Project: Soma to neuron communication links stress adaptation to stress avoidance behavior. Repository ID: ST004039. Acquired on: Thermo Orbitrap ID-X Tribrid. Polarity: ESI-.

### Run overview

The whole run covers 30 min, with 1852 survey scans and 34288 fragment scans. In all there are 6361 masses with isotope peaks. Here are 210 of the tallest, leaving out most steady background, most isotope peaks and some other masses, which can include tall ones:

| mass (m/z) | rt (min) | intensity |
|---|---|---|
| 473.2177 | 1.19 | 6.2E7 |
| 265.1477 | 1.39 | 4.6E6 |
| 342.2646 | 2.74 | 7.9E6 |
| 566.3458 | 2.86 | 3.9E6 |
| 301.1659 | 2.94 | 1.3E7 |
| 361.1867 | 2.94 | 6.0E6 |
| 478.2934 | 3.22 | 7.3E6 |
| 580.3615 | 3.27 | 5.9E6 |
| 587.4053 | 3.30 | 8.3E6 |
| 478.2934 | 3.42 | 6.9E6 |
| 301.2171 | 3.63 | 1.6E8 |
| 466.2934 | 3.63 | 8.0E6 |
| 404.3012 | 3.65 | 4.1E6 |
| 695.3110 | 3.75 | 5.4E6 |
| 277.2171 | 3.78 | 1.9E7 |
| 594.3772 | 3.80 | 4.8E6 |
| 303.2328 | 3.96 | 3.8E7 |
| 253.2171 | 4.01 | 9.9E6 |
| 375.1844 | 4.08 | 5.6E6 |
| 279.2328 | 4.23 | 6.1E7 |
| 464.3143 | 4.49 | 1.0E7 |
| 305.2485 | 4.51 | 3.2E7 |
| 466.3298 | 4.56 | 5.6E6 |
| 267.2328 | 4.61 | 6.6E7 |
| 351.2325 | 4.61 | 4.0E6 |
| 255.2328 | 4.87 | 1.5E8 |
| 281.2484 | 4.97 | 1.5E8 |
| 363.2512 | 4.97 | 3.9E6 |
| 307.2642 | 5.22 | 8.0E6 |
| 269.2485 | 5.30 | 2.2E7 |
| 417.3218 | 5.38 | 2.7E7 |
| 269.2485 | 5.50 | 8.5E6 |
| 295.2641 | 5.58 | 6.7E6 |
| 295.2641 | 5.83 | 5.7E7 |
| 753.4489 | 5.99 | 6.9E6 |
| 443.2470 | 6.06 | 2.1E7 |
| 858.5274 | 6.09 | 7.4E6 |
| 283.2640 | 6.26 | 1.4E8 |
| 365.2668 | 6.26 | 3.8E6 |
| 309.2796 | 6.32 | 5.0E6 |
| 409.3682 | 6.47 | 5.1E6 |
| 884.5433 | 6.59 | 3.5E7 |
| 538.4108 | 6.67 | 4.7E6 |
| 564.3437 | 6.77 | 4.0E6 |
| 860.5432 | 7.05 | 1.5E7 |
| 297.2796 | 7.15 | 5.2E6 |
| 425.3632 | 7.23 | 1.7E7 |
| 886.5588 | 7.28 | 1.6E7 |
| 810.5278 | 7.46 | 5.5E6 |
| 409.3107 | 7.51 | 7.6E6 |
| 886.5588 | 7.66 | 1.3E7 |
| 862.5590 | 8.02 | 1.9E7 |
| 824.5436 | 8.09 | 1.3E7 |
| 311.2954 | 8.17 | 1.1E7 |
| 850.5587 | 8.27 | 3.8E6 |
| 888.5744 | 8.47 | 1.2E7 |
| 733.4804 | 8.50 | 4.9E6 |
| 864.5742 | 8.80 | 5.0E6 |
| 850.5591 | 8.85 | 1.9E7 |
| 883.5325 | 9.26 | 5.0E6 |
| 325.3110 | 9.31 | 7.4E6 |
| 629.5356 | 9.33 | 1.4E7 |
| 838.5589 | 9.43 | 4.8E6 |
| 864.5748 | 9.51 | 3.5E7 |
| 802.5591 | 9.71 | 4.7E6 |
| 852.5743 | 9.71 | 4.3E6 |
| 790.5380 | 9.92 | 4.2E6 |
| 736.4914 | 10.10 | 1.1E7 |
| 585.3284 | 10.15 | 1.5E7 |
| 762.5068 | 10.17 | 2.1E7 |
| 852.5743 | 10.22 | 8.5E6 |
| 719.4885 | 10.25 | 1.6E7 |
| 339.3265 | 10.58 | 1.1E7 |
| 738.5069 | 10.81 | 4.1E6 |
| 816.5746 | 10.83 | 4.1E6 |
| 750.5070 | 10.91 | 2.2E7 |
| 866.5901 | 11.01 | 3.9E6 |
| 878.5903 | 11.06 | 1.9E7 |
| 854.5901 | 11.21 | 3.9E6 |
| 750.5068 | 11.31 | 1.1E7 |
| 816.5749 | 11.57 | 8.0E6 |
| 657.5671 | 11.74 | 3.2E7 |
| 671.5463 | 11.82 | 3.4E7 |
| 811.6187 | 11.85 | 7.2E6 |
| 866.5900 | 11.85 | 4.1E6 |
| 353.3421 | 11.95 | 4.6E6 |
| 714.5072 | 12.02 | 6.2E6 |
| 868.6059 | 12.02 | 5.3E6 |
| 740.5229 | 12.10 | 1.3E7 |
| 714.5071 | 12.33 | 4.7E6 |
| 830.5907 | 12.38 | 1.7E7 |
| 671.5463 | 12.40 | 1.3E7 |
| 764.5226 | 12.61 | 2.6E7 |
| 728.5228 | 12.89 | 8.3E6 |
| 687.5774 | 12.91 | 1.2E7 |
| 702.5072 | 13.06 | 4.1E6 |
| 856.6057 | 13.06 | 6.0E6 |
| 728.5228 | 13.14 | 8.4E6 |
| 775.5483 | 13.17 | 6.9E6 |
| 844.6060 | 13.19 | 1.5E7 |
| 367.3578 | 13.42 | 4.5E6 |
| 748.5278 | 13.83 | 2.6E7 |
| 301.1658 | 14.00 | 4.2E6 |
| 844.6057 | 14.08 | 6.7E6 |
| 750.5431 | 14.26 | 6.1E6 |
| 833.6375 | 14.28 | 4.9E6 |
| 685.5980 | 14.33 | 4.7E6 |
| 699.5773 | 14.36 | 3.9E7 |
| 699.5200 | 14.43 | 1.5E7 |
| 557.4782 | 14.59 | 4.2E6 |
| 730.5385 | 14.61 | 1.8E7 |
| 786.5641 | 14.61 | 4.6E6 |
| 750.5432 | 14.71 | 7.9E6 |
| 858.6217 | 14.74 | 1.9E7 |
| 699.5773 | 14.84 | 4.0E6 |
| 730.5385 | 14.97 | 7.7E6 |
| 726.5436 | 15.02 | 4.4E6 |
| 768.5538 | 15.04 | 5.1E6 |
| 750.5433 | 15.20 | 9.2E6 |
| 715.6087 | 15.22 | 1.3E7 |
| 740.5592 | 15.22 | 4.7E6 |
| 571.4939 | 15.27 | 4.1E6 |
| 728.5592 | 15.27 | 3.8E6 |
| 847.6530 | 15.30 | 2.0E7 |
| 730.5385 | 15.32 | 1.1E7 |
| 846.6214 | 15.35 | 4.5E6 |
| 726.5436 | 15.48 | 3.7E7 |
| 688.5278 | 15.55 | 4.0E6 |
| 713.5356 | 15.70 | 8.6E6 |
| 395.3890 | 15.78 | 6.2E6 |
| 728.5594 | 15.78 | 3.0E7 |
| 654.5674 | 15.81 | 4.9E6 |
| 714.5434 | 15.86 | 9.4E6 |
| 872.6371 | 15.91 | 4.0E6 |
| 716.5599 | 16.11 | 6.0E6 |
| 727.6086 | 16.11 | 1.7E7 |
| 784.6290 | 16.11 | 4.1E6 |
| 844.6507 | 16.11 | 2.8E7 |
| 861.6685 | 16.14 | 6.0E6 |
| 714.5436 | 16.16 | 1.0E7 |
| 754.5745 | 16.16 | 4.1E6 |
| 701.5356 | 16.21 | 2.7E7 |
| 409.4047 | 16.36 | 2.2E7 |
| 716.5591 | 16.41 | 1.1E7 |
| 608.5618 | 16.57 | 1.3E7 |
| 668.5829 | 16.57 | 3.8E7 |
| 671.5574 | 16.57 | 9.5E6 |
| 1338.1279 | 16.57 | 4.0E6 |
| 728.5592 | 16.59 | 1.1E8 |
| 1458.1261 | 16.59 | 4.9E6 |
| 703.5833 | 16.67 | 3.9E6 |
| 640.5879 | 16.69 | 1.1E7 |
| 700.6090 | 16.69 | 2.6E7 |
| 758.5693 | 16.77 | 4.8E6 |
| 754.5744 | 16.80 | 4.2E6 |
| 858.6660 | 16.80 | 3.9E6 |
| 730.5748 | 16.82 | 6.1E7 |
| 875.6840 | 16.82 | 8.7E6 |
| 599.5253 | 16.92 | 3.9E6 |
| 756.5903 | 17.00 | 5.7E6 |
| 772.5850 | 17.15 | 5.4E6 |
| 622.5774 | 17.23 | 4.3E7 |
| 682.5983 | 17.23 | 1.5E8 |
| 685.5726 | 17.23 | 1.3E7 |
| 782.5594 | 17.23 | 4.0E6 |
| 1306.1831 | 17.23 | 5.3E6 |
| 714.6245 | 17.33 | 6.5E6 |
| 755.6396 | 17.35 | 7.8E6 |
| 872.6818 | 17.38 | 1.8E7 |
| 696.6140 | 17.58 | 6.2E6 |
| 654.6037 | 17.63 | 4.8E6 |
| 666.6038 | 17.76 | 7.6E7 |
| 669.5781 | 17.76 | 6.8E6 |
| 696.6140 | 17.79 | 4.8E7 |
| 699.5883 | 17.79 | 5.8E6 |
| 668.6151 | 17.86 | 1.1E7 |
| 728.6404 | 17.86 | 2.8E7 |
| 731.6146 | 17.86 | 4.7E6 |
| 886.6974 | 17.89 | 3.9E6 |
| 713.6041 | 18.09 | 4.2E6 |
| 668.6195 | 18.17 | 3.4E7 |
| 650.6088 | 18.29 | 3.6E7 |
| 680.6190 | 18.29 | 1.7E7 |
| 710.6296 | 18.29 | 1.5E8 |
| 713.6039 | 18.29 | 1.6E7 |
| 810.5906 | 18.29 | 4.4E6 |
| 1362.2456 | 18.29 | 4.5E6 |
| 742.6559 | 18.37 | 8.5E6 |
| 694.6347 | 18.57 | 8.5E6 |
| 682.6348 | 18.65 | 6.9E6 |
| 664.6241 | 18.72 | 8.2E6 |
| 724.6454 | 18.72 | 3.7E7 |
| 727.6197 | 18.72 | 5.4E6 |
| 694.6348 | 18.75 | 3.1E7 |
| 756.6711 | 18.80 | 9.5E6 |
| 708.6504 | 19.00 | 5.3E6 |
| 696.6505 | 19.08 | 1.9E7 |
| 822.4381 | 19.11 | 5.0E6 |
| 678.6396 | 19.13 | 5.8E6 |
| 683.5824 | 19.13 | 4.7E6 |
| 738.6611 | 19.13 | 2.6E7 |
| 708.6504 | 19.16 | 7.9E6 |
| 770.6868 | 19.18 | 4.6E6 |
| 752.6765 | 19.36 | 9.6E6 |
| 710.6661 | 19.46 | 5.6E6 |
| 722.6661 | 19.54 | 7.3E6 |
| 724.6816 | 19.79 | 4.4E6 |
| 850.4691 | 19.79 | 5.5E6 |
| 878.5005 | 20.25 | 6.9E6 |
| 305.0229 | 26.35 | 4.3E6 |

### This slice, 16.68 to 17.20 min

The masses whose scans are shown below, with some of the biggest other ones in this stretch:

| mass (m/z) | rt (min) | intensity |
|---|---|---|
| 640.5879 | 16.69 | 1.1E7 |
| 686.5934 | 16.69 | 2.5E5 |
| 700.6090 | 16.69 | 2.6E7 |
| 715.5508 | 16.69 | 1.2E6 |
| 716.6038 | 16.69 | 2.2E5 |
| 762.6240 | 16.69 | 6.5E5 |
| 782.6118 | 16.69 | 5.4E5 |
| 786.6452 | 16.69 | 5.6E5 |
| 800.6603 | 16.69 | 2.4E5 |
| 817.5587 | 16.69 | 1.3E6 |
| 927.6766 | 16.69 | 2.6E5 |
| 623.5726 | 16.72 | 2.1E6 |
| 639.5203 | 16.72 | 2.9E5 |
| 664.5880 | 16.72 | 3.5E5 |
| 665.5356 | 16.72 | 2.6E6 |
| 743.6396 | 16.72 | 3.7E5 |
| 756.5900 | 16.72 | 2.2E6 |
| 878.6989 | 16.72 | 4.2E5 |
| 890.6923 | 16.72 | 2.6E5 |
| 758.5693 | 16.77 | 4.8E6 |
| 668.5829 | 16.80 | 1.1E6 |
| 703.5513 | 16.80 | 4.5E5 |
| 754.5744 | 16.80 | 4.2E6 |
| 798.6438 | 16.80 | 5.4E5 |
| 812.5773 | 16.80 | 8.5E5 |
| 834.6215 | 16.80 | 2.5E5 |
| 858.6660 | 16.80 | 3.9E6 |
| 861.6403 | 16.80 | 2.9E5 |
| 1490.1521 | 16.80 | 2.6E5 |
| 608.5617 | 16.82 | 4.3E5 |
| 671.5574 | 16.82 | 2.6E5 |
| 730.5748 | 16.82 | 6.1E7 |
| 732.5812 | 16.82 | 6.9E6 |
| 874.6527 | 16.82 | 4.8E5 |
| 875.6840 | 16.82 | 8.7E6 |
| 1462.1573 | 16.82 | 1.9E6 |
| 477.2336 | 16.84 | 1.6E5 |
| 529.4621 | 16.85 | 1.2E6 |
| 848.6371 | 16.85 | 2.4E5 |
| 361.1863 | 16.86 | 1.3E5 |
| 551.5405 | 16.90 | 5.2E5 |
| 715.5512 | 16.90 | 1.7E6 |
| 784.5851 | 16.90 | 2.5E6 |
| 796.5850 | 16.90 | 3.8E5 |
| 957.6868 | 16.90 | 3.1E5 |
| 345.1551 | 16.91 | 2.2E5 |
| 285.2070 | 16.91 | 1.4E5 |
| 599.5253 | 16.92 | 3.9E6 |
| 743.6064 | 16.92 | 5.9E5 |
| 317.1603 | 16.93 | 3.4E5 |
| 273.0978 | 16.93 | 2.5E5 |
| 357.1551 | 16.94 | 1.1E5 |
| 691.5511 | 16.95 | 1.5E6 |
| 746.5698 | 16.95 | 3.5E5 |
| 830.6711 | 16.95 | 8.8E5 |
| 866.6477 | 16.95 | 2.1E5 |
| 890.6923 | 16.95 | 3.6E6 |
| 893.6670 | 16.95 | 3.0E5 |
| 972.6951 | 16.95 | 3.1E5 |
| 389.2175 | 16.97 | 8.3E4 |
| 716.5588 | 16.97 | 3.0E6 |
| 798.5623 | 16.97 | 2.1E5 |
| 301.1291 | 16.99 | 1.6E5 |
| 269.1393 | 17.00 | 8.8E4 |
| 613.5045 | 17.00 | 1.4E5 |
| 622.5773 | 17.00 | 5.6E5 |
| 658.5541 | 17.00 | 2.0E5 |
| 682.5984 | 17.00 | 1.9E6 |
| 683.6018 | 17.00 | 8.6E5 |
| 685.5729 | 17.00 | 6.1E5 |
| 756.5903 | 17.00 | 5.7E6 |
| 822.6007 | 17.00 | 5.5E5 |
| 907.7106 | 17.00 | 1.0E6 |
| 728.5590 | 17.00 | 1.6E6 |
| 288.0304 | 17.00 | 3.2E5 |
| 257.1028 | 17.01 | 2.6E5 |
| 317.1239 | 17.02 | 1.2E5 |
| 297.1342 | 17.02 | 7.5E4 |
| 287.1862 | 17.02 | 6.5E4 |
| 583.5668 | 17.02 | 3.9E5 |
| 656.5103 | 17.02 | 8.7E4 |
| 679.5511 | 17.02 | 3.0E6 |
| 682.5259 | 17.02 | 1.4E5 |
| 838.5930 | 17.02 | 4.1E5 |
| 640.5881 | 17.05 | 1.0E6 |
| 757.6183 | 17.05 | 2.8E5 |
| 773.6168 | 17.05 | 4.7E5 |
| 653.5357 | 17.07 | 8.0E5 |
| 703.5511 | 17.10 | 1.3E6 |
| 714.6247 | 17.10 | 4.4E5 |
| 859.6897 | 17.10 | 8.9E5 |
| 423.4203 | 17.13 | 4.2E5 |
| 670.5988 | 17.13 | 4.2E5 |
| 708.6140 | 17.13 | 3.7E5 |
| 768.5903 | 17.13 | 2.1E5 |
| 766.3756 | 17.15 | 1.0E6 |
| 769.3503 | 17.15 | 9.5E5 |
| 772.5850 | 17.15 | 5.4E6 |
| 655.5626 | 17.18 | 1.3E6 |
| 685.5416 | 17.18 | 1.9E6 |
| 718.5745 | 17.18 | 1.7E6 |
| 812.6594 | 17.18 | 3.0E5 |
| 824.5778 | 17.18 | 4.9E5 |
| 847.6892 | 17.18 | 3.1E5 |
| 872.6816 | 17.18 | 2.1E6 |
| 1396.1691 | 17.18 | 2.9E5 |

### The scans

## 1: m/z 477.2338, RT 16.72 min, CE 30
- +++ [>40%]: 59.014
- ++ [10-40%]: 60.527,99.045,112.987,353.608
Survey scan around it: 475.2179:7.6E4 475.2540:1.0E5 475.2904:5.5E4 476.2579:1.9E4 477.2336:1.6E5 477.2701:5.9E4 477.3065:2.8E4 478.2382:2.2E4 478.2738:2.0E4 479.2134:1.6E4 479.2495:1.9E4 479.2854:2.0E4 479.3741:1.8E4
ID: Composition C22H37O11-; not identified further. A better scan would help confirm this.
Assigned peaks:
59.014: C2H3O2-
99.045: C5H7O2-

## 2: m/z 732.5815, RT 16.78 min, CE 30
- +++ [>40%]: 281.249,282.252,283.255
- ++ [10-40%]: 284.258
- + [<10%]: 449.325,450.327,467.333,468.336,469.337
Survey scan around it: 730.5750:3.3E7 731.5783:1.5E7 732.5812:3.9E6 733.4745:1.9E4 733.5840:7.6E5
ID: Tentative composition C41H81NO7P-. What was isolated is the M+2 isotope of that ion.

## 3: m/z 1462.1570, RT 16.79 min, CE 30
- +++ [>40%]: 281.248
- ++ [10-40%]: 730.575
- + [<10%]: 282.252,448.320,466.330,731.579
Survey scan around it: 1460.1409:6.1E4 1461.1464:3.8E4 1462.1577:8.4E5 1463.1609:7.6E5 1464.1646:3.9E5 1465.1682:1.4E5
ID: Composition C82H163N2O14P2-; not identified further. Another ion of the same compound would help confirm this.
Assigned peaks:
281.248: C18H33O2-
466.330: C23H49NO6P-

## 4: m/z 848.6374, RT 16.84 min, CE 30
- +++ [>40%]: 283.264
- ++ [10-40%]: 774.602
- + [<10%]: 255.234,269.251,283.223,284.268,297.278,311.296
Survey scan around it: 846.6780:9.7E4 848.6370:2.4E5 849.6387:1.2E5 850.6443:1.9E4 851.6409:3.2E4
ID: Fragments are those of a phosphatidylcholine. Mass fits PC 18:0_18:0, C44H88NO8P, as [M+CH3COO]-. Branching and the place of the chain on the backbone are not determined.
Assigned peaks:
255.234: C16H31O2-
283.264: C18H35O2-
311.296: C20H39O2-
774.602: C43H85NO8P- (loss of C3H6O2)

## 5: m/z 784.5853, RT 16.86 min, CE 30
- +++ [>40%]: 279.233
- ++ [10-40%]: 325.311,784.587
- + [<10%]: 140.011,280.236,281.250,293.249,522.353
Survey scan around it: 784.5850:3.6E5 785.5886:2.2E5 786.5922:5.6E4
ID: The fragments point to phosphatidylethanolamine: PE 18:2_21:0, C44H84NO8P, [M-H]-.
Assigned peaks:
140.011: C2H7NO4P-
279.233: C18H31O2-
293.249: C19H33O2-
325.311: C21H41O2-
784.587: C44H83NO8P- precursor

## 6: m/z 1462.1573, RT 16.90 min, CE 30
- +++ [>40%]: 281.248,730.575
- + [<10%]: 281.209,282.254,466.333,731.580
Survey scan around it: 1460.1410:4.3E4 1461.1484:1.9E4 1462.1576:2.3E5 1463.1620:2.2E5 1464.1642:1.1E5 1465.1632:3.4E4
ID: Composition C82H163N2O14P2-; not identified further. Another ion of the same compound would help confirm this.
Assigned peaks:
281.209: C12H29N2O5-
281.248: C18H33O2-
466.333: C30H44NO3-

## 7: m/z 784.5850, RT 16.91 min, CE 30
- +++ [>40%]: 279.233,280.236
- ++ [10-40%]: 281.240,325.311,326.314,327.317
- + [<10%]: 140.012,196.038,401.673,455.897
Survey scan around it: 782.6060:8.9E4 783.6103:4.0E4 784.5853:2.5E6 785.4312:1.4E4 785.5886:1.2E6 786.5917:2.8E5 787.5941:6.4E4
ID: PE 18:2_21:0, C44H84NO8P, [M-H]-; phosphatidylethanolamine by its class-specific fragments. Chain lengths come from the fragments; sn-positions and double-bond positions are open.
Assigned peaks:
140.012: C2H7NO4P-
196.038: C5H11NO5P-
279.233: C18H31O2-
325.311: C21H41O2-

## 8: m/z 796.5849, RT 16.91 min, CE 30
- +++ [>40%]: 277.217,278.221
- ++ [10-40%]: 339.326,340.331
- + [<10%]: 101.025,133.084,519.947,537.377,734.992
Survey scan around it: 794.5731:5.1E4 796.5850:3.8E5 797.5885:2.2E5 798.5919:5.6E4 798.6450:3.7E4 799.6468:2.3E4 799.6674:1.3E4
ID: C45H83NO8P-; most likely C45H84NO8P as [M-H]-. No structure assigned.
Assigned peaks:
101.025: C4H5O3-
277.217: C18H29O2-
339.326: C22H43O2-

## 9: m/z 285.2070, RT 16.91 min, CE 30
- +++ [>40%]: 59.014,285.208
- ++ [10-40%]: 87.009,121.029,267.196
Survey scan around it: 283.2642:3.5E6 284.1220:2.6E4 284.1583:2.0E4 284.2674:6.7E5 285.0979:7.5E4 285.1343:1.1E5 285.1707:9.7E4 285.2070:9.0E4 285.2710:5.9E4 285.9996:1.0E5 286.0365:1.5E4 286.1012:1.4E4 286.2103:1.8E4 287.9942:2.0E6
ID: Composition C16H29O4-; not identified further.
Assigned peaks:
59.014: C2H3O2-
87.009: C3H3O3-
121.029: C7H5O2-
267.196: C16H27O3- (loss of H2O)
285.208: C16H29O4- precursor

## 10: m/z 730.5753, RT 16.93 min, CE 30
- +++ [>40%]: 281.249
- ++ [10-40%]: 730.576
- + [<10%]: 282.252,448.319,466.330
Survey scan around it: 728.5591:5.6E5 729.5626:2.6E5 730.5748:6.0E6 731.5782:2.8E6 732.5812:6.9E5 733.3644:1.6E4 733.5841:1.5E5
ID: C41H81NO7P-; most likely C41H82NO7P as [M-H]-. No structure assigned.
Assigned peaks:
281.249: C18H33O2-
448.319: C23H47NO5P-
466.330: C23H49NO6P-
730.576: C41H81NO7P- precursor

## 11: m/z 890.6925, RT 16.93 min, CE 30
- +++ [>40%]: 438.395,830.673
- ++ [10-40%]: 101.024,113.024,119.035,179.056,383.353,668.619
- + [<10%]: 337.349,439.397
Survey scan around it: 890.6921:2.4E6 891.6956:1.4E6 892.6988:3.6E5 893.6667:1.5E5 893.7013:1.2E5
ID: C49H96NO12-; most likely C47H93NO10 as [M+CH3COO]-. No structure assigned.
Assigned peaks:
101.024: C4H5O3-
113.024: C5H5O3-
119.035: C4H7O4-
179.056: C6H11O6-
383.353: C24H47O3-
438.395: C27H52NO3-
668.619: C41H82NO5-
830.673: C47H92NO10- (loss of C2H4O2)

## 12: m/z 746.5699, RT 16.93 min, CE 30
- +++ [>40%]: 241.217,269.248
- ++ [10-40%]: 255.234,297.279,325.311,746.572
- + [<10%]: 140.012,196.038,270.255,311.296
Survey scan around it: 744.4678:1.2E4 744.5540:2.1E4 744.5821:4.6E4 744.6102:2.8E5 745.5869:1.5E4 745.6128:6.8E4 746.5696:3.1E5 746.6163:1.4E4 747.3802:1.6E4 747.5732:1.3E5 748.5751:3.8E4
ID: Fragments are those of a phosphatidylethanolamine. Mass fits PE 36:0, C41H82NO8P, as [M-H]-.
Assigned peaks:
140.012: C2H7NO4P-
196.038: C5H11NO5P-
241.217: C15H29O2-
269.248: C17H33O2-
297.279: C19H37O2-
311.296: C20H39O2-
325.311: C21H41O2-
746.572: C41H81NO8P- precursor

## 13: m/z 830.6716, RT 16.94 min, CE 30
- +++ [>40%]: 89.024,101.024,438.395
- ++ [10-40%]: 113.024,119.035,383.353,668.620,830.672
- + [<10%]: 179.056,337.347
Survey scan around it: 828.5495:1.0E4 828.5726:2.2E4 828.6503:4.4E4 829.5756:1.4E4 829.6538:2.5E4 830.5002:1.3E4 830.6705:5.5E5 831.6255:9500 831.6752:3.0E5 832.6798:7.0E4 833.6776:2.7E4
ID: Comes out with scan 11, and together they fit one molecule, C47H93NO10, as [M+CH3COO]- there and [M-H]- here. [M-H]- of HexCer 41:0;O4, C47H93NO10.
Assigned peaks:
89.024: C3H5O3-
101.024: C4H5O3-
113.024: C5H5O3-
119.035: C4H7O4-
179.056: C6H11O6-
337.347: C23H45O-
383.353: C24H47O3-
438.395: C27H52NO3-
668.620: C41H82NO5-
830.672: C47H92NO10- precursor

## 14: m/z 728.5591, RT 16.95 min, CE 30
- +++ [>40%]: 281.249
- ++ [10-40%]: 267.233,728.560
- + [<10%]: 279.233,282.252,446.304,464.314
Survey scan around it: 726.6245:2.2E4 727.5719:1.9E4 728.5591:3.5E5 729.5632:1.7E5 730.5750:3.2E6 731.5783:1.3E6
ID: [M-H]- of PE O-36:2, C41H80NO7P; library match, given at the level the spectrum supports. Sum composition; the individual chains are not resolved.
Assigned peaks:
279.233: C18H31O2-
281.249: C18H33O2-
446.304: C23H45NO5P-
464.314: C23H47NO6P-
728.560: C41H79NO7P- precursor

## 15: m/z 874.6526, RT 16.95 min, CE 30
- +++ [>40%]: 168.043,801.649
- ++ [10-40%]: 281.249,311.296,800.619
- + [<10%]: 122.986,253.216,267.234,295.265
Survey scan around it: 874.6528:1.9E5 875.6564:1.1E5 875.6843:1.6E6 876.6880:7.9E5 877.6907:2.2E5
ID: phosphatidylcholine; PC 18:1_20:0; C46H90NO8P; [M+CH3COO]-.
Assigned peaks:
168.043: C4H11NO4P-
281.249: C18H33O2-
311.296: C20H39O2-
800.619: C45H87NO8P- (loss of C3H6O2)

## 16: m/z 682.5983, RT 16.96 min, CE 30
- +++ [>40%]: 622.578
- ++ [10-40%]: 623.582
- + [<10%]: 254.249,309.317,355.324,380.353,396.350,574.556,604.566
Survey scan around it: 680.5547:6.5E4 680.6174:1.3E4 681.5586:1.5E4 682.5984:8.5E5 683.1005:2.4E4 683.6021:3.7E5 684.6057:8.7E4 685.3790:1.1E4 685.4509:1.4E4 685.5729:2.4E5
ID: Composition C41H80NO6-; not identified further.
Assigned peaks:
254.249: C16H32NO-
380.353: C24H46NO2-
574.556: C38H72NO2-
622.578: C39H76NO4- (loss of C2H4O2)

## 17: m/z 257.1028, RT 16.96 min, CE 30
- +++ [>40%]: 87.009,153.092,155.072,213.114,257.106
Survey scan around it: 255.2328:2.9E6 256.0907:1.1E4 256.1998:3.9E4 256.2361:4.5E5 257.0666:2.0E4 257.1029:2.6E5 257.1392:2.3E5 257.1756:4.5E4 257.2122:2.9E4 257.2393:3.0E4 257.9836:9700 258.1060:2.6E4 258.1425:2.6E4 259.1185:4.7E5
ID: Composition C12H17O6-; not identified further.
Assigned peaks:
87.009: C3H3O3-
153.092: C9H13O2-
155.072: C8H11O3-
213.114: C11H17O4- (loss of CO2)
257.106: C12H17O6- precursor

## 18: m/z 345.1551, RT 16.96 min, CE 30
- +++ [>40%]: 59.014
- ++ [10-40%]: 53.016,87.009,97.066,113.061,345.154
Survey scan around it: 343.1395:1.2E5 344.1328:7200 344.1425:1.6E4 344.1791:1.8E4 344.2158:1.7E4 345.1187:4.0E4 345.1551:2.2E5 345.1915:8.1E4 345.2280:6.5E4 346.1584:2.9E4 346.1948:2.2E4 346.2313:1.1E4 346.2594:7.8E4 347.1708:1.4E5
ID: Tentative composition C16H25O8-.
Assigned peaks:
59.014: C2H3O2-
87.009: C3H3O3-
97.066: C6H9O-
113.061: C6H9O2-
345.154: C16H25O8- precursor

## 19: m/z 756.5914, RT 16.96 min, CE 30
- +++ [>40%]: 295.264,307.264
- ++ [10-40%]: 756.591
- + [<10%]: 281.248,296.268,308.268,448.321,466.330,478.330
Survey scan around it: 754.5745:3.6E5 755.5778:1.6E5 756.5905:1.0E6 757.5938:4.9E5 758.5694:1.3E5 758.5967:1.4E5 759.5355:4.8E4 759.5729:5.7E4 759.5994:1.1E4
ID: Tentatively the lipid PE O-38:2 (C43H84NO7P, [M-H]-).
Assigned peaks:
281.248: C18H33O2-
295.264: C19H35O2-
307.264: C20H35O2-
466.330: C23H49NO6P-
478.330: C24H49NO6P-
756.591: C43H83NO7P- precursor

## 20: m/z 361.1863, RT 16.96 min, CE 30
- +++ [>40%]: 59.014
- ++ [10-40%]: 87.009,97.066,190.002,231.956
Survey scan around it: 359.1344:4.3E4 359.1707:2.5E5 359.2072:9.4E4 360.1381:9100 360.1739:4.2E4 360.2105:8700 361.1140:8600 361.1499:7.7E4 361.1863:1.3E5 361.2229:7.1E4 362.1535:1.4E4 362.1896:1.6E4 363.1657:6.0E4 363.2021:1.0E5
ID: Composition C17H29O8-; not identified further.
Assigned peaks:
59.014: C2H3O2-
87.009: C3H3O3-
97.066: C6H9O-

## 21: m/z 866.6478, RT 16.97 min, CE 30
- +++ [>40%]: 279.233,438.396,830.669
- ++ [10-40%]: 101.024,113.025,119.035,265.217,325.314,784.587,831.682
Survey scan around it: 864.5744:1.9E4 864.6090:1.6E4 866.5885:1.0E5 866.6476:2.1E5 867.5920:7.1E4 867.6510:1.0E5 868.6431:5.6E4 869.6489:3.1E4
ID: Comes out with scan 13, and the two masses fit one molecule, C47H93NO10, as [M-H]- there and [M+Cl]- here. [M+Cl]- of HexCer 41:0;O4, C47H93NO10.
Assigned peaks:
101.024: C4H5O3-
113.025: C5H5O3-
119.035: C4H7O4-
265.217: C17H29O2-
279.233: C18H31O2-
438.396: C27H52NO3-
784.587: C45H83ClNO7-

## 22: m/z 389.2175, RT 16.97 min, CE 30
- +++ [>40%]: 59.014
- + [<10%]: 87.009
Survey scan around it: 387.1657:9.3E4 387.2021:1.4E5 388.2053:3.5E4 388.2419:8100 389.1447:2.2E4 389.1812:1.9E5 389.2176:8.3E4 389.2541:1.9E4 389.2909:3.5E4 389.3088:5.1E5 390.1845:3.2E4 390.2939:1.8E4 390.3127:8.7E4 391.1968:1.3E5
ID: Composition C19H33O8-; not identified further.
Assigned peaks:
59.014: C2H3O2-

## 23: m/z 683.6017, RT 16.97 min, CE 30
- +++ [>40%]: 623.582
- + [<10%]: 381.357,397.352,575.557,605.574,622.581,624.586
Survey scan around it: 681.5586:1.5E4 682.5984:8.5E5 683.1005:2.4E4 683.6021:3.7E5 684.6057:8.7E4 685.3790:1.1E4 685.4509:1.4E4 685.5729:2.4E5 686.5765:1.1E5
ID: Composition C41H80NO6-; not identified further. What was isolated is the M+1 isotope of that ion.

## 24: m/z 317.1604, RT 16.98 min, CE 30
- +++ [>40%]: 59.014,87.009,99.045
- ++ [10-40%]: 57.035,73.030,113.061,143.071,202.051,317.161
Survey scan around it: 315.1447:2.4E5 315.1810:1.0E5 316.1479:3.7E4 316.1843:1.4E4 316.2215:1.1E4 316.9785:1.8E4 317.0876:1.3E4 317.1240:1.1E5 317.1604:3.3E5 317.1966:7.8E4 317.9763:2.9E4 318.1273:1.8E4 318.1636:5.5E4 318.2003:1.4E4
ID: Composition C15H25O7-; not identified further.
Assigned peaks:
57.035: C3H5O-
59.014: C2H3O2-
73.030: C3H5O2-
87.009: C3H3O3-
99.045: C5H7O2-
113.061: C6H9O2-
143.071: C7H11O3-
317.161: C15H25O7- precursor

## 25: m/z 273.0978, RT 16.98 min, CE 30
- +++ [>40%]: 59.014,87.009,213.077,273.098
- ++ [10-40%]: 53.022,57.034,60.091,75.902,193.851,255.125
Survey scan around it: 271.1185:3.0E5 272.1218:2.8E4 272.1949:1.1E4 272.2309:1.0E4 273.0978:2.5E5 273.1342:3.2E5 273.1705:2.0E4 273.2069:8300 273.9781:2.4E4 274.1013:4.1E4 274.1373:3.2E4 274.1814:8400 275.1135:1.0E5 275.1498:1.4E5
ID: Composition C12H17O7-; not identified further. A better scan would help confirm this. The spectrum may be mixed.
Assigned peaks:
57.034: C3H5O-
59.014: C2H3O2-
87.009: C3H3O3-
213.077: C10H13O5- (loss of C2H4O2)
273.098: C12H17O7- precursor

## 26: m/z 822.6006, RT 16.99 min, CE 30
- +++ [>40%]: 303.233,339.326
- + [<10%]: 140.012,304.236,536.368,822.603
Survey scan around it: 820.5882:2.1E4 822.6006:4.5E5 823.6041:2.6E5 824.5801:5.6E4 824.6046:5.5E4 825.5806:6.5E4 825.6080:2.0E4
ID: Level 3: PE 20:4_22:0 | C47H86NO8P | [M-H]-.
Assigned peaks:
140.012: C2H7NO4P-
303.233: C20H31O2-
339.326: C22H43O2-
822.603: C47H85NO8P- precursor

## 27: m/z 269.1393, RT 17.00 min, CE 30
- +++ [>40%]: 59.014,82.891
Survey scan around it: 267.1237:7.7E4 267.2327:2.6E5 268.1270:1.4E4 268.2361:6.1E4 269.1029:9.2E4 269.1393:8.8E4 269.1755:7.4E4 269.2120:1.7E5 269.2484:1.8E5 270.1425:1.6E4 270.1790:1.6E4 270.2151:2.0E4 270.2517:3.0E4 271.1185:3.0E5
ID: Tentative composition C14H21O5-. A better scan would help confirm this. The spectrum may be mixed.
Assigned peaks:
59.014: C2H3O2-

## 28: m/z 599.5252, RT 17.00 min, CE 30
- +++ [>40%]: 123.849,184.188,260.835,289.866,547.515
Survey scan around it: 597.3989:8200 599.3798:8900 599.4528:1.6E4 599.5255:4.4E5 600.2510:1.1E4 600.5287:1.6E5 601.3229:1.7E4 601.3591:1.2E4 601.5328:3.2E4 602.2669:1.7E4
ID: Reads as inorganic or metal-containing ion.

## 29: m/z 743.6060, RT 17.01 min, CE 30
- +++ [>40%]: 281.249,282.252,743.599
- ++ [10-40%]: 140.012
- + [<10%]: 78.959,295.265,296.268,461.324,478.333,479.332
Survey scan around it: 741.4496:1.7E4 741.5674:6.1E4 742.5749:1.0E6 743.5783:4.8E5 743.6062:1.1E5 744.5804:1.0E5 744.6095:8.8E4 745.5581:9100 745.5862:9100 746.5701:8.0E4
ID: Probably PE-Cer 40:1;O2, C42H85N2O6P, as [M-H]-. The spectrum may be mixed.
Assigned peaks:
140.012: C2H7NO4P-
281.249: C18H33O2-
743.599: C42H84N2O6P- precursor

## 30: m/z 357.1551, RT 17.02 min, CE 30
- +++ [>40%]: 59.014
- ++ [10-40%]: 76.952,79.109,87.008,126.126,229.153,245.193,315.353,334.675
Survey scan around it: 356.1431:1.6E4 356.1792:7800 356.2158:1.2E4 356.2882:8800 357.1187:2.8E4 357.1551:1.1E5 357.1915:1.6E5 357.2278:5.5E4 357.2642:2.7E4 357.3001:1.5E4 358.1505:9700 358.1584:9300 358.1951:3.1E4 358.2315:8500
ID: Composition C17H25O8-; not identified further. A better scan would help confirm this. Much of the strong signal is not assigned to this ion. The spectrum may be mixed.

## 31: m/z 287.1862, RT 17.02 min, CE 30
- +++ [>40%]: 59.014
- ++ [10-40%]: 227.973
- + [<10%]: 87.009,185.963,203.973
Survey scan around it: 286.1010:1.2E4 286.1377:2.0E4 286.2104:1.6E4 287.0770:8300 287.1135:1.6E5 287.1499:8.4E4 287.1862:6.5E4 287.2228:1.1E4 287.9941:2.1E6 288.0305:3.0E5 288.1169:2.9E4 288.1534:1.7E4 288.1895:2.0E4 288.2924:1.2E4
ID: Tentative composition C15H27O5-. Another ion of the same compound would help confirm this. The spectrum may be mixed.
Assigned peaks:
59.014: C2H3O2-

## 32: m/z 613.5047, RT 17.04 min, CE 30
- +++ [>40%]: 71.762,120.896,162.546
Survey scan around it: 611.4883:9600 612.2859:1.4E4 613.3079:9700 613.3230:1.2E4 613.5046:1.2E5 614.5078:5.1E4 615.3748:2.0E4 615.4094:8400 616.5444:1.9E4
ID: Tentative composition C36H69O7-. A better scan would help confirm this. Much of the strong signal is not assigned to this ion.

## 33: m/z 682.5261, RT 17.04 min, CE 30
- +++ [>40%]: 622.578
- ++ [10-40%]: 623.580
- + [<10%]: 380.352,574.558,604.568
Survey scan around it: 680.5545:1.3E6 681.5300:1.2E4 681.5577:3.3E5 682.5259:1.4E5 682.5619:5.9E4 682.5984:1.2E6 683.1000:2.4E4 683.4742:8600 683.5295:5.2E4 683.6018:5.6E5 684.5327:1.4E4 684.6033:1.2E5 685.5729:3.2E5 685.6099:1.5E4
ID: Reads as inorganic or metal-containing ion. The spectrum may be mixed.

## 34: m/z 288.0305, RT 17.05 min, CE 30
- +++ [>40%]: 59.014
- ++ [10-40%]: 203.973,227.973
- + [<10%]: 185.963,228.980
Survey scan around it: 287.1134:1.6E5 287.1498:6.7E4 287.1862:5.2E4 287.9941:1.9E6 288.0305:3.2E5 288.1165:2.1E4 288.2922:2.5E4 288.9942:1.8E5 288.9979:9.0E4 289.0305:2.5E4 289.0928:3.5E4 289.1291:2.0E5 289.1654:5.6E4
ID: Tentative formulas, best first: C11H12Cl2N3O2- 0.12. The spectrum may be mixed.

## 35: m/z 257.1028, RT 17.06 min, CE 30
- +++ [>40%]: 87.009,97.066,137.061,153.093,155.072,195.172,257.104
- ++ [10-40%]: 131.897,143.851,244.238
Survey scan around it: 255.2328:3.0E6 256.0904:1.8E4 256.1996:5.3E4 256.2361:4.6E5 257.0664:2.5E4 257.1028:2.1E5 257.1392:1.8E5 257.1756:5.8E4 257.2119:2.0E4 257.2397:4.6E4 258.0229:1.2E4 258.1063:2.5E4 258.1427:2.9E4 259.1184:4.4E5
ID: Tentative composition C12H17O6-. The spectrum may be mixed.

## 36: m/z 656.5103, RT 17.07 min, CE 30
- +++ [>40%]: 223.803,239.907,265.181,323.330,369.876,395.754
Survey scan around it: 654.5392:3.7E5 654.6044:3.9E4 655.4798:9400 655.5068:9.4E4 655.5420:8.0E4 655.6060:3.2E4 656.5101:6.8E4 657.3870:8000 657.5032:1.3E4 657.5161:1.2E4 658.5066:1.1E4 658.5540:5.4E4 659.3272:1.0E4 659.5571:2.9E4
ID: Reads as inorganic or metal-containing ion.

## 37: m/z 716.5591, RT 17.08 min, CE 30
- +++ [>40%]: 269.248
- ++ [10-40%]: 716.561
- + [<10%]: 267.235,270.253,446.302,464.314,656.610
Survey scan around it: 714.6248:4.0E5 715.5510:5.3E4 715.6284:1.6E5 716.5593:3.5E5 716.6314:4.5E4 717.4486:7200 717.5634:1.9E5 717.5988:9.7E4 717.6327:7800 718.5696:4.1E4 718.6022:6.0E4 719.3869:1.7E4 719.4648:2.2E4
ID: C40H79NO7P-; most likely C40H80NO7P as [M-H]-. No structure assigned.
Assigned peaks:
269.248: C17H33O2-
464.314: C23H47NO6P-
716.561: C40H79NO7P- precursor

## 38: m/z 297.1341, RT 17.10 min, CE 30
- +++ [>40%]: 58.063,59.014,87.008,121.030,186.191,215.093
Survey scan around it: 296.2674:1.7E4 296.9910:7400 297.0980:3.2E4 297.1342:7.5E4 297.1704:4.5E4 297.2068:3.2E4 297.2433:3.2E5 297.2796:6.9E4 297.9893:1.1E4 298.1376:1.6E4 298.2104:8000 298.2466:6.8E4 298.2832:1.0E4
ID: Composition C15H21O6-; not identified further.
Assigned peaks:
59.014: C2H3O2-
87.008: C3H3O3-
121.030: C7H5O2-
215.093: C10H15O5- (loss of C5H6O)

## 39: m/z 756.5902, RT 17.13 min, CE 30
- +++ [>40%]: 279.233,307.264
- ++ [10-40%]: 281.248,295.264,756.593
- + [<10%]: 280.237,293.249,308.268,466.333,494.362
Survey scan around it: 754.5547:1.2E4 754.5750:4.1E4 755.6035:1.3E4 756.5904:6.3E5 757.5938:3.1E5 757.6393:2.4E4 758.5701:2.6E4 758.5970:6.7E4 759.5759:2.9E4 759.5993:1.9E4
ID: C43H83NO7P-; most likely C43H84NO7P as [M-H]-. No structure assigned. Class: Glycerophospholipids.
Assigned peaks:
279.233: C18H31O2-
281.248: C18H33O2-
293.249: C19H33O2-
295.264: C19H35O2-
307.264: C20H35O2-
494.362: C25H53NO6P-
756.593: C43H83NO7P- precursor

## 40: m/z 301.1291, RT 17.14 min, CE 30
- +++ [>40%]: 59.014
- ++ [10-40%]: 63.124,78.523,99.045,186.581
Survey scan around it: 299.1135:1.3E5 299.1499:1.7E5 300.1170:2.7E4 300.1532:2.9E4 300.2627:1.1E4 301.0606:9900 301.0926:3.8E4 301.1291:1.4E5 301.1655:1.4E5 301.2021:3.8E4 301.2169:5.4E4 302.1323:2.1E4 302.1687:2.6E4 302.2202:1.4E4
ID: Tentative composition C14H21O7-. The spectrum may be mixed.
Assigned peaks:
59.014: C2H3O2-
99.045: C5H7O2-

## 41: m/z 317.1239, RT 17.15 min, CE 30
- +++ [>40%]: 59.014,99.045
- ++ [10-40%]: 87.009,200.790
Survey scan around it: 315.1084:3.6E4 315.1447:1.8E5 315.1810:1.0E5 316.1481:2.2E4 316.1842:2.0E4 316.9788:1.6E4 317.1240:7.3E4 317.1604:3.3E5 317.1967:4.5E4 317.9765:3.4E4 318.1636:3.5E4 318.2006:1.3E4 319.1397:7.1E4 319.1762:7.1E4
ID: Composition C14H21O8-; not identified further.
Assigned peaks:
59.014: C2H3O2-
87.009: C3H3O3-
99.045: C5H7O2-

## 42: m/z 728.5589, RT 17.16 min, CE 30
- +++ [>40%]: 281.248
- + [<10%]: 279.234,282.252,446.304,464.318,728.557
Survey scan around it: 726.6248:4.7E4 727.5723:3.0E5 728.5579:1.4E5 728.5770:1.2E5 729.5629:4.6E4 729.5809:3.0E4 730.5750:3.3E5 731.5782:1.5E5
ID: Composition C41H79NO7P-; not identified further.
Assigned peaks:
281.248: C18H33O2-
728.557: C41H79NO7P- precursor

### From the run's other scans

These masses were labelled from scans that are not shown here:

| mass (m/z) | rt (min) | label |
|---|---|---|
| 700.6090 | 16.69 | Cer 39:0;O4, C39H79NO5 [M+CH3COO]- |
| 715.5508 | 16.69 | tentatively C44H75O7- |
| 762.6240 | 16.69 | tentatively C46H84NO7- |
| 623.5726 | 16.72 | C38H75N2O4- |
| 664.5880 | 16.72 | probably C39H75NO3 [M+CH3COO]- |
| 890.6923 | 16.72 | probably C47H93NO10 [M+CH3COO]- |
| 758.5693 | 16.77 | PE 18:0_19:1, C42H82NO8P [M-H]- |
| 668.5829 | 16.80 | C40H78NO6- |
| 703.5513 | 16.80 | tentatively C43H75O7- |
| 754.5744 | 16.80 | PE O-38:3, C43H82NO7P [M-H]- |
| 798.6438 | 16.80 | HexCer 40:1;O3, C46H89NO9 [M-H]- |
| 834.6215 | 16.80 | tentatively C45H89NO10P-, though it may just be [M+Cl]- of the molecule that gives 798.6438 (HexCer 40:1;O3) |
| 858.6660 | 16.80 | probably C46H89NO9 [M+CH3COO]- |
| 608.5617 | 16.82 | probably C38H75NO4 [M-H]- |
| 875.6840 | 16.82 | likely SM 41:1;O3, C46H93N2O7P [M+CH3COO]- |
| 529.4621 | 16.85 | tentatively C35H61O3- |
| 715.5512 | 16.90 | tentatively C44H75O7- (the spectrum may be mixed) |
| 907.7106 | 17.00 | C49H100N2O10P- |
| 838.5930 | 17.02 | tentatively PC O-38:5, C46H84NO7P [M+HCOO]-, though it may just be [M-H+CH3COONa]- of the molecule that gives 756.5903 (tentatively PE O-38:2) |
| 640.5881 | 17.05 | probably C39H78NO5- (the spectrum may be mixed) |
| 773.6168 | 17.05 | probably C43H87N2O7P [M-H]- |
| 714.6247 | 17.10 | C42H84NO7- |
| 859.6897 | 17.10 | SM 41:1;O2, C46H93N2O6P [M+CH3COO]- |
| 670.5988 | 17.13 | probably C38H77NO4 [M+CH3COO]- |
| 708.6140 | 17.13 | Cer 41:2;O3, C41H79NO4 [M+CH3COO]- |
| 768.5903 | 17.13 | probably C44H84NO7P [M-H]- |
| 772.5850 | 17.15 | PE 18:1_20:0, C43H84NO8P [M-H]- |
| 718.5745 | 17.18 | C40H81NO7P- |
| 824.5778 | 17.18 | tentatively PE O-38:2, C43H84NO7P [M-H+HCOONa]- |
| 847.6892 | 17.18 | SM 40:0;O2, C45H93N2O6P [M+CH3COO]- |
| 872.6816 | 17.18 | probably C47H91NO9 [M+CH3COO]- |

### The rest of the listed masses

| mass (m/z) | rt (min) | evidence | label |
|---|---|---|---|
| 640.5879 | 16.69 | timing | probably [M-H]- of the molecule that gives 700.6090 (Cer 39:0;O4) |
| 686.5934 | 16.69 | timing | probably [M+HCOO]- of the molecule that gives 700.6090 (Cer 39:0;O4) |
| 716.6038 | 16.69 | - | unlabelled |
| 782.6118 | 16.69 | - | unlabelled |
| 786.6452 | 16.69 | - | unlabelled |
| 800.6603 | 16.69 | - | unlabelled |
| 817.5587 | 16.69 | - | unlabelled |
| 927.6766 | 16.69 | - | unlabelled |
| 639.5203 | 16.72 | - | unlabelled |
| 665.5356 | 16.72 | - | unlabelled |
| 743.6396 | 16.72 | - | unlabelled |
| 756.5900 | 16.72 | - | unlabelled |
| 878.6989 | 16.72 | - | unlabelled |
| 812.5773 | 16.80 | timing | probably [M-H+CH3COONa]- of the molecule that gives 730.5748 (C41H82NO7P) |
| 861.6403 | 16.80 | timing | probably [M+NO3]- of the molecule that gives 798.6438 (HexCer 40:1;O3) |
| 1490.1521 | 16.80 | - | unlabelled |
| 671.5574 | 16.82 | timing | probably [M+NO3]- of the molecule that gives 608.5617 (C38H75NO4) |
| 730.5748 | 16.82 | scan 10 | probably C41H82NO7P [M-H]- |
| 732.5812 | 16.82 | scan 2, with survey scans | probably an isotope peak of 730.5748 |
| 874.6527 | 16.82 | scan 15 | PC 18:1_20:0, C46H90NO8P [M+CH3COO]- |
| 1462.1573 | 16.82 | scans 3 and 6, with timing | probably [2M-H]- of the molecule that gives 730.5748 (C41H82NO7P) |
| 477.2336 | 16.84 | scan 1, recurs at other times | probably C22H37O11- (perhaps background, or a peak's tail) |
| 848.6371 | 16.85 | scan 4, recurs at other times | PC 18:0_18:0, C44H88NO8P [M+CH3COO]- (perhaps background, or a peak's tail) |
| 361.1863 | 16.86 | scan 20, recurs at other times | C17H29O8- (perhaps background, or a peak's tail) |
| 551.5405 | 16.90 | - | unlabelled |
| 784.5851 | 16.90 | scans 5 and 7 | PE 18:2_21:0, C44H84NO8P [M-H]- |
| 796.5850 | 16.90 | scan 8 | probably C45H84NO8P [M-H]- |
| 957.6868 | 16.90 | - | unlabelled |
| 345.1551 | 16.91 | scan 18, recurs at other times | tentatively C16H25O8- (perhaps background, or a peak's tail) |
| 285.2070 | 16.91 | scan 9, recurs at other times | C16H29O4- (perhaps background, or a peak's tail) |
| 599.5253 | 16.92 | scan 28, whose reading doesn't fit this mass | unlabelled |
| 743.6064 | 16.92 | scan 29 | likely PE-Cer 40:1;O2, C42H85N2O6P [M-H]- (the spectrum may be mixed) |
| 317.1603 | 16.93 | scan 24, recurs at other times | C15H25O7- (perhaps background, or a peak's tail) |
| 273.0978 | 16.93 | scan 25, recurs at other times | probably C12H17O7- (the spectrum may be mixed) (perhaps background, or a peak's tail) |
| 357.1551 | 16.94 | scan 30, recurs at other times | probably C17H25O8- (the spectrum may be mixed) (perhaps background, or a peak's tail) |
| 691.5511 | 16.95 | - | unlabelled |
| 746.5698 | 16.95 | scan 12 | PE 36:0, C41H82NO8P [M-H]- |
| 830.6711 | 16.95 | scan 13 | HexCer 41:0;O4, C47H93NO10 [M-H]- |
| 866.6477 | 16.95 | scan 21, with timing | probably [M+Cl]- of the molecule that gives 830.6711 (HexCer 41:0;O4) |
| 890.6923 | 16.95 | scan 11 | probably C47H93NO10 [M+CH3COO]- |
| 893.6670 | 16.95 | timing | probably [M+NO3]- of the molecule that gives 830.6711 (HexCer 41:0;O4) |
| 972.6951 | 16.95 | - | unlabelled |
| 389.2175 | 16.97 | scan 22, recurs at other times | C19H33O8- (perhaps background, or a peak's tail) |
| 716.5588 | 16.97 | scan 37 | probably C40H80NO7P [M-H]- |
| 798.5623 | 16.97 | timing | probably [M-H+CH3COONa]- of the molecule that gives 716.5588 (C40H80NO7P) |
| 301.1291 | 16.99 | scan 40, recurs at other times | tentatively C14H21O7- (the spectrum may be mixed) (perhaps background, or a peak's tail) |
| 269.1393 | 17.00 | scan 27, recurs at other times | tentatively C14H21O5- (the spectrum may be mixed) (perhaps background, or a peak's tail) |
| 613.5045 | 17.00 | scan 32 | tentatively C36H69O7- (the spectrum may be mixed) |
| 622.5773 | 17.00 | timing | probably [M-H]- of the molecule that gives 682.5984 (C39H77NO4) |
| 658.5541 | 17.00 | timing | probably [M+Cl]- of the molecule that gives 682.5984 (C39H77NO4) |
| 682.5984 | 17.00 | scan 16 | C41H80NO6-, which with 622.5773, 658.5541 and 685.5729 fits [M+CH3COO]- of C39H77NO4 |
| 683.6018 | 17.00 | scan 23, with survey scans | probably an isotope peak of 682.5984 |
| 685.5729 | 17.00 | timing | probably [M+NO3]- of the molecule that gives 682.5984 (C39H77NO4) |
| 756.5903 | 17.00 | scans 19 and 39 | tentatively PE O-38:2, C43H84NO7P [M-H]- |
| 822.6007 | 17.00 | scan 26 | PE 20:4_22:0, C47H86NO8P [M-H]- |
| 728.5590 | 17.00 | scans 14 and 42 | putatively PE O-36:2, C41H80NO7P [M-H]- |
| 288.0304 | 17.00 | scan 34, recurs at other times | unlabelled (perhaps background, or a peak's tail) |
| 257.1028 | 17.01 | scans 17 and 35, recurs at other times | C12H17O6- (perhaps background, or a peak's tail) |
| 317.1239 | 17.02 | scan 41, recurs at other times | C14H21O8- (perhaps background, or a peak's tail) |
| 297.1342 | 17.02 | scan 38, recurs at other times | C15H21O6- (perhaps background, or a peak's tail) |
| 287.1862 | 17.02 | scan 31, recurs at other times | tentatively C15H27O5- (the spectrum may be mixed) (perhaps background, or a peak's tail) |
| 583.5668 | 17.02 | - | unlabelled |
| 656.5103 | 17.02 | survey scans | probably an isotope peak of 655.5068 |
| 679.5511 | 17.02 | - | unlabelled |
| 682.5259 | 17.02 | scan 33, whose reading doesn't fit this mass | unlabelled |
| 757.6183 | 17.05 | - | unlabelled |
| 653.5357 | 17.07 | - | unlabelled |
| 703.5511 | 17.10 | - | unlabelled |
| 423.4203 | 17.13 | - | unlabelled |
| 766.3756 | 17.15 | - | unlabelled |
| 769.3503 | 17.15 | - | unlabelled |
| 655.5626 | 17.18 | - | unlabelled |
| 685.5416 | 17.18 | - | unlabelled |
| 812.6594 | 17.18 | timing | probably [M-H]- of the molecule that gives 872.6816 (C47H91NO9) |
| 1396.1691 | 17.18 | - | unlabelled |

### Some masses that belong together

- At 16.69 min, 3 masses probably come from one molecule, Cer 39:0;O4 (C39H79NO5): 700.6090 [M+CH3COO]-, 640.5879 [M-H]- and 686.5934 [M+HCOO]-.
- At 16.80 min, 2 masses probably come from one molecule, HexCer 40:1;O3 (C46H89NO9): 798.6438 [M-H]- and 861.6403 [M+NO3]-.
- At 16.82 min, 3 masses probably come from one molecule, C41H82NO7P: 730.5748 [M-H]-, 812.5773 [M-H+CH3COONa]- and 1462.1573 [2M-H]-.
- At 16.82 min, 2 masses probably come from one molecule, C38H75NO4: 608.5617 [M-H]- and 671.5574 [M+NO3]-.
- At 16.95 min, 3 masses probably come from one molecule, HexCer 41:0;O4 (C47H93NO10): 830.6711 [M-H]-, 866.6477 [M+Cl]- and 893.6670 [M+NO3]-.
- At 16.97 min, 2 masses probably come from one molecule, C40H80NO7P: 716.5588 [M-H]- and 798.5623 [M-H+CH3COONa]-.
- At 17.00 min, 4 masses probably come from one molecule, C39H77NO4: 682.5984 [M+CH3COO]-, 622.5773 [M-H]-, 658.5541 [M+Cl]- and 685.5729 [M+NO3]-.
- At 17.18 min, 2 masses probably come from one molecule, C47H91NO9: 872.6816 [M+CH3COO]- and 812.6594 [M-H]-.